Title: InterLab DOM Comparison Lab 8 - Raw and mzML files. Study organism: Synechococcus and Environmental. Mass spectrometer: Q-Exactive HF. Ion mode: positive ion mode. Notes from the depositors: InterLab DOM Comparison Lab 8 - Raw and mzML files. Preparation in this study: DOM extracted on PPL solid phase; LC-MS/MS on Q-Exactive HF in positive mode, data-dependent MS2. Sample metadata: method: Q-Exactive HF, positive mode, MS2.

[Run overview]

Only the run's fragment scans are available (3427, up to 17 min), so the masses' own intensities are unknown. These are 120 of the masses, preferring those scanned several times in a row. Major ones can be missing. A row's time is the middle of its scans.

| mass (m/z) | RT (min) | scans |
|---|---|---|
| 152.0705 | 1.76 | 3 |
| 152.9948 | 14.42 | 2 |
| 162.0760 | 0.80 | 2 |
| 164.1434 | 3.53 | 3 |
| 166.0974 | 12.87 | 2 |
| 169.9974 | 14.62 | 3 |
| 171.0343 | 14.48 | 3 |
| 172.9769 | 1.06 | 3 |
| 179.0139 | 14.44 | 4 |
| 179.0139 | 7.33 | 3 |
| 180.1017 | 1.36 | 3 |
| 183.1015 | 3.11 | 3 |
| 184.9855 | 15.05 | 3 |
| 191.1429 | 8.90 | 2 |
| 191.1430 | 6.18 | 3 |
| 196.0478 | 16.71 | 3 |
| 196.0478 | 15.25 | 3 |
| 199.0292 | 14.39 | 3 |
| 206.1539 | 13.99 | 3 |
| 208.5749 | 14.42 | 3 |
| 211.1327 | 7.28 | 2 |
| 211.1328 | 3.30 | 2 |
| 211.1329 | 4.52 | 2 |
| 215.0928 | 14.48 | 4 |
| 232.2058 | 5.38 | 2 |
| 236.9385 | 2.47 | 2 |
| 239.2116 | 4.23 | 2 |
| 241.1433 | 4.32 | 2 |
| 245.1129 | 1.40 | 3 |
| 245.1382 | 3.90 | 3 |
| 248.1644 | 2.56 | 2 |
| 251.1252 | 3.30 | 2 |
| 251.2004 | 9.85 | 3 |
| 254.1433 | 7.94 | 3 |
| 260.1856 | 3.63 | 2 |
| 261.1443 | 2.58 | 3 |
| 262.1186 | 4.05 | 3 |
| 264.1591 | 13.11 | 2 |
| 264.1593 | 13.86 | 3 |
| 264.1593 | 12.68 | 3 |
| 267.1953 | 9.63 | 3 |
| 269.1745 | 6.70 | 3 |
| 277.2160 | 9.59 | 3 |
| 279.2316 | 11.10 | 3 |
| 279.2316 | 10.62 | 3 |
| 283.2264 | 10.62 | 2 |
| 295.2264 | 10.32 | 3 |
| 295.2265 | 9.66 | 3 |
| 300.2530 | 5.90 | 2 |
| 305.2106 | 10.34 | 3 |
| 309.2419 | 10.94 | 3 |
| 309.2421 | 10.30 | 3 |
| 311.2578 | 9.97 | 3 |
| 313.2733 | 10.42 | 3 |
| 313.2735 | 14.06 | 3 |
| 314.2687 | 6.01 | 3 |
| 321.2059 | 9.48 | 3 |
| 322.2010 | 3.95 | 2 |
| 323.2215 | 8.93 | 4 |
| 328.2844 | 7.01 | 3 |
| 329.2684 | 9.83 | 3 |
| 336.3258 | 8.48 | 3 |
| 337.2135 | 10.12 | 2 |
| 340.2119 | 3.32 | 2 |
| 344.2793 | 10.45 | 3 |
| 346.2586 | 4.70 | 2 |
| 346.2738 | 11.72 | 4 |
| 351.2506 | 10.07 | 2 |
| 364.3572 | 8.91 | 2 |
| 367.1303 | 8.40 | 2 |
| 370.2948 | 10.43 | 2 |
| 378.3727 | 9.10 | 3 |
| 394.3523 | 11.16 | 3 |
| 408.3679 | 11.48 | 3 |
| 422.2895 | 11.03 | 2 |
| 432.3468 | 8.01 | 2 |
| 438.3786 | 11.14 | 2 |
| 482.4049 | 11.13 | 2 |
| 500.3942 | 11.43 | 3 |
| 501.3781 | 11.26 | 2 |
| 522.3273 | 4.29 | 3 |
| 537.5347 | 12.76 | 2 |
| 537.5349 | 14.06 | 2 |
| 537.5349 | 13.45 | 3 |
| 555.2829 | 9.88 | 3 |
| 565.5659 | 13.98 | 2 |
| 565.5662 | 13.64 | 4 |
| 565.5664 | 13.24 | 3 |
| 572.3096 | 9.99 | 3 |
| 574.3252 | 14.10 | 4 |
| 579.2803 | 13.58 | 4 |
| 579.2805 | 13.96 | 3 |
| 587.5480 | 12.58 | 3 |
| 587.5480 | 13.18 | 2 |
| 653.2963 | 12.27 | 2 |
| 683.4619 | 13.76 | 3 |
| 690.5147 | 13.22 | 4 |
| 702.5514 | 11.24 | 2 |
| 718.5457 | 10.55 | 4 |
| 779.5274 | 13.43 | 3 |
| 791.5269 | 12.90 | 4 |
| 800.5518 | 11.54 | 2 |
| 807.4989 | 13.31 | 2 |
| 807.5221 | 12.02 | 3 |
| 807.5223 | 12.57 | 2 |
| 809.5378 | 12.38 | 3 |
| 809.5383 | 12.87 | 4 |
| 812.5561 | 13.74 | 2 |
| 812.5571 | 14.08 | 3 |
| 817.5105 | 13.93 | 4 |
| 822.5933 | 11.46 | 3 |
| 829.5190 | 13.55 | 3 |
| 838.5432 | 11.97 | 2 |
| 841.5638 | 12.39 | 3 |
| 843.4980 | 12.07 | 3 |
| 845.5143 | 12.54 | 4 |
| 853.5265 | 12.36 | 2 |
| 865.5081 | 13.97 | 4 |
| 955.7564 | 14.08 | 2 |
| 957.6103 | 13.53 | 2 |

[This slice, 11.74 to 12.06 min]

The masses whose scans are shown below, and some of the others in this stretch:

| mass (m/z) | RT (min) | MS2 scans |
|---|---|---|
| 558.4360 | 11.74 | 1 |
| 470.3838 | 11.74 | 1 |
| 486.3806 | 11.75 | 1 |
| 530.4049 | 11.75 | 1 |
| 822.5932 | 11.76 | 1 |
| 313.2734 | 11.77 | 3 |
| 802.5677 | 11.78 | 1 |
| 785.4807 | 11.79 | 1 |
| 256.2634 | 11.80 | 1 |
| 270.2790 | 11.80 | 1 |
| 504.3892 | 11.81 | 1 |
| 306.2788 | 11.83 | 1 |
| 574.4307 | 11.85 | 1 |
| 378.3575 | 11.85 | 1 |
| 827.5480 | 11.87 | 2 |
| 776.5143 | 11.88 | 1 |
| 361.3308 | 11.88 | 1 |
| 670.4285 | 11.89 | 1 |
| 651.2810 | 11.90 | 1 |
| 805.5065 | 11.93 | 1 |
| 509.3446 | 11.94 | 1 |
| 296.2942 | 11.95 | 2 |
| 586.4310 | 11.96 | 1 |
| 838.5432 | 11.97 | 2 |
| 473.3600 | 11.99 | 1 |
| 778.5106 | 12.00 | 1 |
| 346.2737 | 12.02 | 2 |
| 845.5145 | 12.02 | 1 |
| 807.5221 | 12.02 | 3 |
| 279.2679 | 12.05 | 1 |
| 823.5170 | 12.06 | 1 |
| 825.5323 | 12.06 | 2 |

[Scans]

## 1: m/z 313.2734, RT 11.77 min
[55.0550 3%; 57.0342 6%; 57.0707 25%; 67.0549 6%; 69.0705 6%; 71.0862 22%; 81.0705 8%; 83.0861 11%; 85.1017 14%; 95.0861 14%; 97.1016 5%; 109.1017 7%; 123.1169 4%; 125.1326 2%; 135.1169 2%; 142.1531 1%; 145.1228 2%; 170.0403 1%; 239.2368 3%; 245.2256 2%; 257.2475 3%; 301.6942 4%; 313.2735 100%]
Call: The ion is C19H37O3+. Class: Glycerolipids. Possibly formed in the source.
Assigned peaks: 55.0550 C4H7+; 57.0342 C3H5O+; 57.0707 C4H9+; 67.0549 C5H7+; 69.0705 C5H9+; 71.0862 C5H11+; 81.0705 C6H9+; 83.0861 C6H11+; 85.1017 C6H13+; 95.0861 C7H11+; 97.1016 C7H13+; 109.1017 C8H13+; 123.1169 C9H15+; 125.1326 C9H17+; 135.1169 C10H15+; 145.1228 C8H17O2+; 239.2368 C16H31O+; 257.2475 C16H33O2+; 313.2735 C19H37O3+ (precursor)

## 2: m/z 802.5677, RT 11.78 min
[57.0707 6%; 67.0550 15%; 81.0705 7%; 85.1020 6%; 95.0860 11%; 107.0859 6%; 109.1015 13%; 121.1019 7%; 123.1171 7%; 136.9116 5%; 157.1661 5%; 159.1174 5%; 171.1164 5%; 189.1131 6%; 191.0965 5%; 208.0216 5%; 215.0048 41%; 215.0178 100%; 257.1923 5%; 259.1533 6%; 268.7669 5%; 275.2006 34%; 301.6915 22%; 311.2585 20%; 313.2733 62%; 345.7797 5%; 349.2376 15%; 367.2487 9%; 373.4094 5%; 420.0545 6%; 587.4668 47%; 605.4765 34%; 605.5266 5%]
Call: Small ions: 123.1171 C9H15+, 109.1015 C8H13+, 107.0859 C8H11+, 95.0860 C7H11+. No confident formula. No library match.

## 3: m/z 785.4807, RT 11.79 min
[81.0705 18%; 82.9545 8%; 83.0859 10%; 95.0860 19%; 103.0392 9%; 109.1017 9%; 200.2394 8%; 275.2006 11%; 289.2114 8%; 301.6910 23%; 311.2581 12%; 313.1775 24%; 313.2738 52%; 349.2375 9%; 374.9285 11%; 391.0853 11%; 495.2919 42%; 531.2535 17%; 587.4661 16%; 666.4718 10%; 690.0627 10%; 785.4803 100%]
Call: Small ions: 109.1017 C8H13+, 103.0392 C4H7O3+, 95.0860 C7H11+, 83.0859 C6H11+, 81.0705 C6H9+. No confident formula. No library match.

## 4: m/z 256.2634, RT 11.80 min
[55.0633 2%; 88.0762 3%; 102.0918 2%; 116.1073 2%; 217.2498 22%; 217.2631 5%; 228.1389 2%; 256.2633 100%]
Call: Best ion formula, uncertain: C16H34NO+. A better scan would help confirm this.

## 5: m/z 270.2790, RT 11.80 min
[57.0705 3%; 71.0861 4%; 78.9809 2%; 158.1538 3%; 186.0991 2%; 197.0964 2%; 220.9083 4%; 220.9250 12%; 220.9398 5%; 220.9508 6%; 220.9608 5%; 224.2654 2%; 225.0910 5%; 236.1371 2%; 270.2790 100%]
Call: Best ion formula, uncertain: C17H36NO+.

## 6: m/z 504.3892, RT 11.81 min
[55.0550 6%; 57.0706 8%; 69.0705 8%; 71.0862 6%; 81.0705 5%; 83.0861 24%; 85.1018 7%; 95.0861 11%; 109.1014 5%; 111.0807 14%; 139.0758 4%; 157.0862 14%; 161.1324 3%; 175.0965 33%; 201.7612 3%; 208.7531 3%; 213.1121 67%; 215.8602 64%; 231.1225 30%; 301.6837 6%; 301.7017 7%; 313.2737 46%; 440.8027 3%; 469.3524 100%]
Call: C27H54NO7+; most likely C27H50O7 as [M+NH4]+. No structure assigned. Class: Glycerolipids.
Assigned peaks: 55.0550 C4H7+; 57.0706 C4H9+; 69.0705 C5H9+; 71.0862 C5H11+; 81.0705 C6H9+; 83.0861 C6H11+; 85.1018 C6H13+; 95.0861 C7H11+; 109.1014 C8H13+; 111.0807 C7H11O+; 157.0862 C8H13O3+; 175.0965 C8H15O4+; 213.1121 C11H17O4+; 231.1225 C11H19O5+; 313.2737 C19H37O3+; 469.3524 C27H49O6+

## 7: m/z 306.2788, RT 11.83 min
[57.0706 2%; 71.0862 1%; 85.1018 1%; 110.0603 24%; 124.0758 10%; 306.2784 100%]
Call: [M+H]+ of C20H35NO; a weak lead is 4-(tetradecylamino)phenol, CCCCCCCCCCCCCCNc1ccc(O)cc1 or something close to it. Class: Organonitrogen compounds.
Assigned peaks: 57.0706 C4H9+; 71.0862 C5H11+; 110.0603 C6H8NO+; 124.0758 C7H10NO+; 306.2784 C20H36NO+ (precursor)

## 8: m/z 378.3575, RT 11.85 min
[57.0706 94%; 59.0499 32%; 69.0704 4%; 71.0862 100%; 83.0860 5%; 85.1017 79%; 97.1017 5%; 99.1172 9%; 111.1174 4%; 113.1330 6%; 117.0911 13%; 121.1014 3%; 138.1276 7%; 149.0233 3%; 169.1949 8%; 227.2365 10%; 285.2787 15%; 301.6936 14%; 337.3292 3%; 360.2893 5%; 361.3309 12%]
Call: [M+NH4]+ of C21H44O4; a weak lead is 1-[1-(1-dodecoxypropan-2-yloxy)propan-2-yloxy]propan-2-ol, CCCCCCCCCCCCOCC(C)OCC(C)OCC(C)O or something close to it. Class: Organooxygen compounds.
Assigned peaks: 57.0706 C4H9+; 59.0499 C3H7O+; 71.0862 C5H11+; 83.0860 C6H11+; 85.1017 C6H13+; 97.1017 C7H13+; 99.1172 C7H15+; 113.1330 C8H17+; 117.0911 C6H13O2+; 169.1949 C12H25+; 285.2787 C18H37O2+; 361.3309 C21H45O4+

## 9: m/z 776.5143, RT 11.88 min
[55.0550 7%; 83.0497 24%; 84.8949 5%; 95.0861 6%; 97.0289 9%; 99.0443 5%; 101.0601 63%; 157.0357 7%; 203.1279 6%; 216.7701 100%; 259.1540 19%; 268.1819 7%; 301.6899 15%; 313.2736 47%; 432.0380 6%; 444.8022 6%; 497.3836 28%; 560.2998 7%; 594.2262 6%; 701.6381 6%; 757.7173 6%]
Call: Small ions: 101.0601 C5H9O2+, 99.0443 C5H7O2+, 97.0289 C5H5O2+, 95.0861 C7H11+, 83.0497 C5H7O+. No confident formula. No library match.

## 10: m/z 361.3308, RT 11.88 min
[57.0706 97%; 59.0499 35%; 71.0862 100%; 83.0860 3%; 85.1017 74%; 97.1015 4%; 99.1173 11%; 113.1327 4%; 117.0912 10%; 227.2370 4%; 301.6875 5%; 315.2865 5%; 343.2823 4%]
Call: Elutes with scan 8, and together they fit one molecule, C21H44O4, as [M+NH4]+ there and [M+H]+ here. [M+H]+ of C21H44O4; a weak lead is 1-[1-(1-dodecoxypropan-2-yloxy)propan-2-yloxy]propan-2-ol, CCCCCCCCCCCCOCC(C)OCC(C)OCC(C)O or something close to it. Class: Organooxygen compounds.
Assigned peaks: 57.0706 C4H9+; 59.0499 C3H7O+; 71.0862 C5H11+; 85.1017 C6H13+; 97.1015 C7H13+; 99.1173 C7H15+; 113.1327 C8H17+; 117.0912 C6H13O2+

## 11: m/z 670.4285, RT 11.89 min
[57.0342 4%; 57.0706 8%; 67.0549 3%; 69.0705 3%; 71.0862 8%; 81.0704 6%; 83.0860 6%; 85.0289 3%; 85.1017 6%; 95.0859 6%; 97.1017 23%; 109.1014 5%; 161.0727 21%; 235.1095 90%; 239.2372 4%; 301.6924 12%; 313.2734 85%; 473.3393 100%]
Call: Tentative formulas, best first: C32H65NO11P+ 0.77. If C32H65NO11P+: fragments: 473.3393 C26H50O5P+, 313.2734 C19H37O3+, 239.2372 C16H31O+, 235.1095 C10H20O4P+, 109.1014 C8H13+, 97.1017 C7H13+, 95.0859 C7H11+, 85.1017 C6H13+, 83.0860 C6H11+, 81.0704 C6H9+, 71.0862 C5H11+, 57.0706 C4H9+. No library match.

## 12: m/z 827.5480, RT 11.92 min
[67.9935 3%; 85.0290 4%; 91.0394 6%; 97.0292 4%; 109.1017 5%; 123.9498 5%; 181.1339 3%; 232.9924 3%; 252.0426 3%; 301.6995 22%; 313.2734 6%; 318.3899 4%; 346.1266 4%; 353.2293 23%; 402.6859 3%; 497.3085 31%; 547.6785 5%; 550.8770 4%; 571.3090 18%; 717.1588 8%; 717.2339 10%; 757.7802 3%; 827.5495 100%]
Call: Best ion formula, uncertain: C43H80NaO13+. Another ion of the same compound would help confirm this.

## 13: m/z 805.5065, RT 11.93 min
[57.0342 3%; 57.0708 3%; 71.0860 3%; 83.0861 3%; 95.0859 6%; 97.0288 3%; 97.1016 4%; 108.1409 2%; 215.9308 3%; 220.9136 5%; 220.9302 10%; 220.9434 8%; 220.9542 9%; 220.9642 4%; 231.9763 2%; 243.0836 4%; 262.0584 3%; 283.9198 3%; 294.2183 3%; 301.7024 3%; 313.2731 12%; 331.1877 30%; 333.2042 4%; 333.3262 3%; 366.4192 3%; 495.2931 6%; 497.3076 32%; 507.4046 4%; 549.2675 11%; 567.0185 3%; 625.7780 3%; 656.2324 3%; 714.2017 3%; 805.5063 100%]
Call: Small ions: 97.1016 C7H13+, 97.0288 C5H5O2+, 95.0859 C7H11+, 83.0861 C6H11+, 71.0860 C5H11+. No confident formula. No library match.

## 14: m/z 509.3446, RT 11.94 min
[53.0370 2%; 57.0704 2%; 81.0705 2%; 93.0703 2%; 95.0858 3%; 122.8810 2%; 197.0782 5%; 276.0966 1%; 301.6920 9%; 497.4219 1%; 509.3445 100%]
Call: The ion is C27H50NaO7+. Class: Glycerolipids. Another ion of the same compound would help confirm this.
Assigned peaks: 57.0704 C4H9+; 81.0705 C6H9+; 93.0703 C7H9+; 95.0858 C7H11+; 197.0782 C8H14NaO4+; 509.3445 C27H50NaO7+ (precursor)

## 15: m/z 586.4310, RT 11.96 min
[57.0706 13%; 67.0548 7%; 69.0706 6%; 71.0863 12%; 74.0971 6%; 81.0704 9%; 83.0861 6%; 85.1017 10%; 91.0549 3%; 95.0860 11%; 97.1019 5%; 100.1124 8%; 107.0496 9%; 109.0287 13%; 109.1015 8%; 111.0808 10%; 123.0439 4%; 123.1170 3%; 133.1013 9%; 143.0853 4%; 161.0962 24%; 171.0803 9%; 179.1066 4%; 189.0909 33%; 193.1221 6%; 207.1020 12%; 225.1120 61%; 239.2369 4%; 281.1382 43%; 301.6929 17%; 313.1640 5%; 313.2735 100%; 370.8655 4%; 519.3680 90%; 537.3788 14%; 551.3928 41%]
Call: C32H60NO8+; most likely C32H56O8 as [M+NH4]+. No structure assigned. Class: Glycerolipids.
Assigned peaks: 57.0706 C4H9+; 67.0548 C5H7+; 69.0706 C5H9+; 71.0863 C5H11+; 81.0704 C6H9+; 83.0861 C6H11+; 85.1017 C6H13+; 95.0860 C7H11+; 97.1019 C7H13+; 107.0496 C7H7O+; 109.0287 C6H5O2+; 109.1015 C8H13+; 111.0808 C7H11O+; 123.0439 C7H7O2+; 133.1013 C10H13+; 143.0853 C11H11+; 161.0962 C11H13O+; 171.0803 C12H11O+; 179.1066 C11H15O2+; 189.0909 C12H13O2+; 193.1221 C12H17O2+; 207.1020 C12H15O3+; 225.1120 C12H17O4+; 239.2369 C16H31O+; 281.1382 C15H21O5+; 313.2735 C19H37O3+; 519.3680 C31H51O6+; 537.3788 C31H53O7+

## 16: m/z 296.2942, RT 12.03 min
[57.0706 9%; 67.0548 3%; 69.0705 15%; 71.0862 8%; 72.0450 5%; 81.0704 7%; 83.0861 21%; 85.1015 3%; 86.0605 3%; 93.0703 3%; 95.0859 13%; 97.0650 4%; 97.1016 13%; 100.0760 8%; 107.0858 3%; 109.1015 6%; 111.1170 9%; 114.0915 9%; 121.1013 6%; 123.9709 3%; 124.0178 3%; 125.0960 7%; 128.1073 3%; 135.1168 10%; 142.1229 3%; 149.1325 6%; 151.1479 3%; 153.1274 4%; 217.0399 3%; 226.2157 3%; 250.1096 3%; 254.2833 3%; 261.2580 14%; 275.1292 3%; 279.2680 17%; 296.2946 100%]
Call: A weak lead: FA 19:1 amide, C19H37NO, [M+H]+.
Assigned peaks: 57.0706 C4H9+; 67.0548 C5H7+; 69.0705 C5H9+; 71.0862 C5H11+; 72.0450 C3H6NO+; 81.0704 C6H9+; 83.0861 C6H11+; 85.1015 C6H13+; 86.0605 C4H8NO+; 93.0703 C7H9+; 95.0859 C7H11+; 97.0650 C6H9O+; 97.1016 C7H13+; 100.0760 C5H10NO+; 107.0858 C8H11+; 109.1015 C8H13+; 111.1170 C8H15+; 114.0915 C6H12NO+; 121.1013 C9H13+; 125.0960 C8H13O+; 128.1073 C7H14NO+; 135.1168 C10H15+; 142.1229 C8H16NO+; 149.1325 C11H17+; 151.1479 C11H19+; 153.1274 C10H17O+; 261.2580 C19H33+; 279.2680 C19H35O+; 296.2946 C19H38NO+ (precursor)

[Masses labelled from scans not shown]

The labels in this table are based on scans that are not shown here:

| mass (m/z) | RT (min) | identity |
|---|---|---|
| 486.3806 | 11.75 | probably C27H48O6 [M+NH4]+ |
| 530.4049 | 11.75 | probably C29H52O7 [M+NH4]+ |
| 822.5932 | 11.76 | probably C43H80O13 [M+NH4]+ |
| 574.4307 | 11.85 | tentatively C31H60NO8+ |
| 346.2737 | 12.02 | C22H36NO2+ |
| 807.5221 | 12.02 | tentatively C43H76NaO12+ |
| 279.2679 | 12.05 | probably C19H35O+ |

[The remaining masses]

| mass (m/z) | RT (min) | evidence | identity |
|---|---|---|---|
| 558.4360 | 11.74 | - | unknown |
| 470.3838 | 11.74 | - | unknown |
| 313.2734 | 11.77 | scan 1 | C19H37O3+ |
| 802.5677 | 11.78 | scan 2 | unknown |
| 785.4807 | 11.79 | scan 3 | unknown |
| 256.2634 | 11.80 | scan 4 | tentatively C16H34NO+ |
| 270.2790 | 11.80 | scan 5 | tentatively C17H36NO+ |
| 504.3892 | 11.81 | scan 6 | probably C27H50O7 [M+NH4]+ |
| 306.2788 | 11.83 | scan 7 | tentatively 4-(tetradecylamino)phenol or an isomer, C20H35NO [M+H]+ |
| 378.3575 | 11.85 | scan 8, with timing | probably [M+NH4]+ of the molecule that gives 361.3308 (C21H44O4), usually a lab contaminant |
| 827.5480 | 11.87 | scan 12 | tentatively C43H80NaO13+ |
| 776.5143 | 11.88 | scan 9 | unknown |
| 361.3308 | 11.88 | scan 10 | tentatively 1-[1-(1-dodecoxypropan-2-yloxy)propan-2-yloxy]propan-2-ol or an isomer, C21H44O4 [M+H]+, usually a lab contaminant |
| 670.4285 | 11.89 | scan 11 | unknown |
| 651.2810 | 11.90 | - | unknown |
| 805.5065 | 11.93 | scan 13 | unknown |
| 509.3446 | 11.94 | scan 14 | probably C27H50NaO7+ |
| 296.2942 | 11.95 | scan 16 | tentatively FA 19:1 amide, C19H37NO [M+H]+, usually a lab contaminant |
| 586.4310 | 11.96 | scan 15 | probably C32H56O8 [M+NH4]+ |
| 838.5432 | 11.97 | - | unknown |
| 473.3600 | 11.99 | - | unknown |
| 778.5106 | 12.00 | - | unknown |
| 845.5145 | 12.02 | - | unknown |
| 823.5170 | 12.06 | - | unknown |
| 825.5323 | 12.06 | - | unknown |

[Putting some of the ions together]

- At 11.88 min, 2 masses probably come from one molecule, tentatively 1-[1-(1-dodecoxypropan-2-yloxy)propan-2-yloxy]propan-2-ol or an isomer (C21H44O4), usually a lab contaminant: 361.3308 [M+H]+ and 378.3575 [M+NH4]+.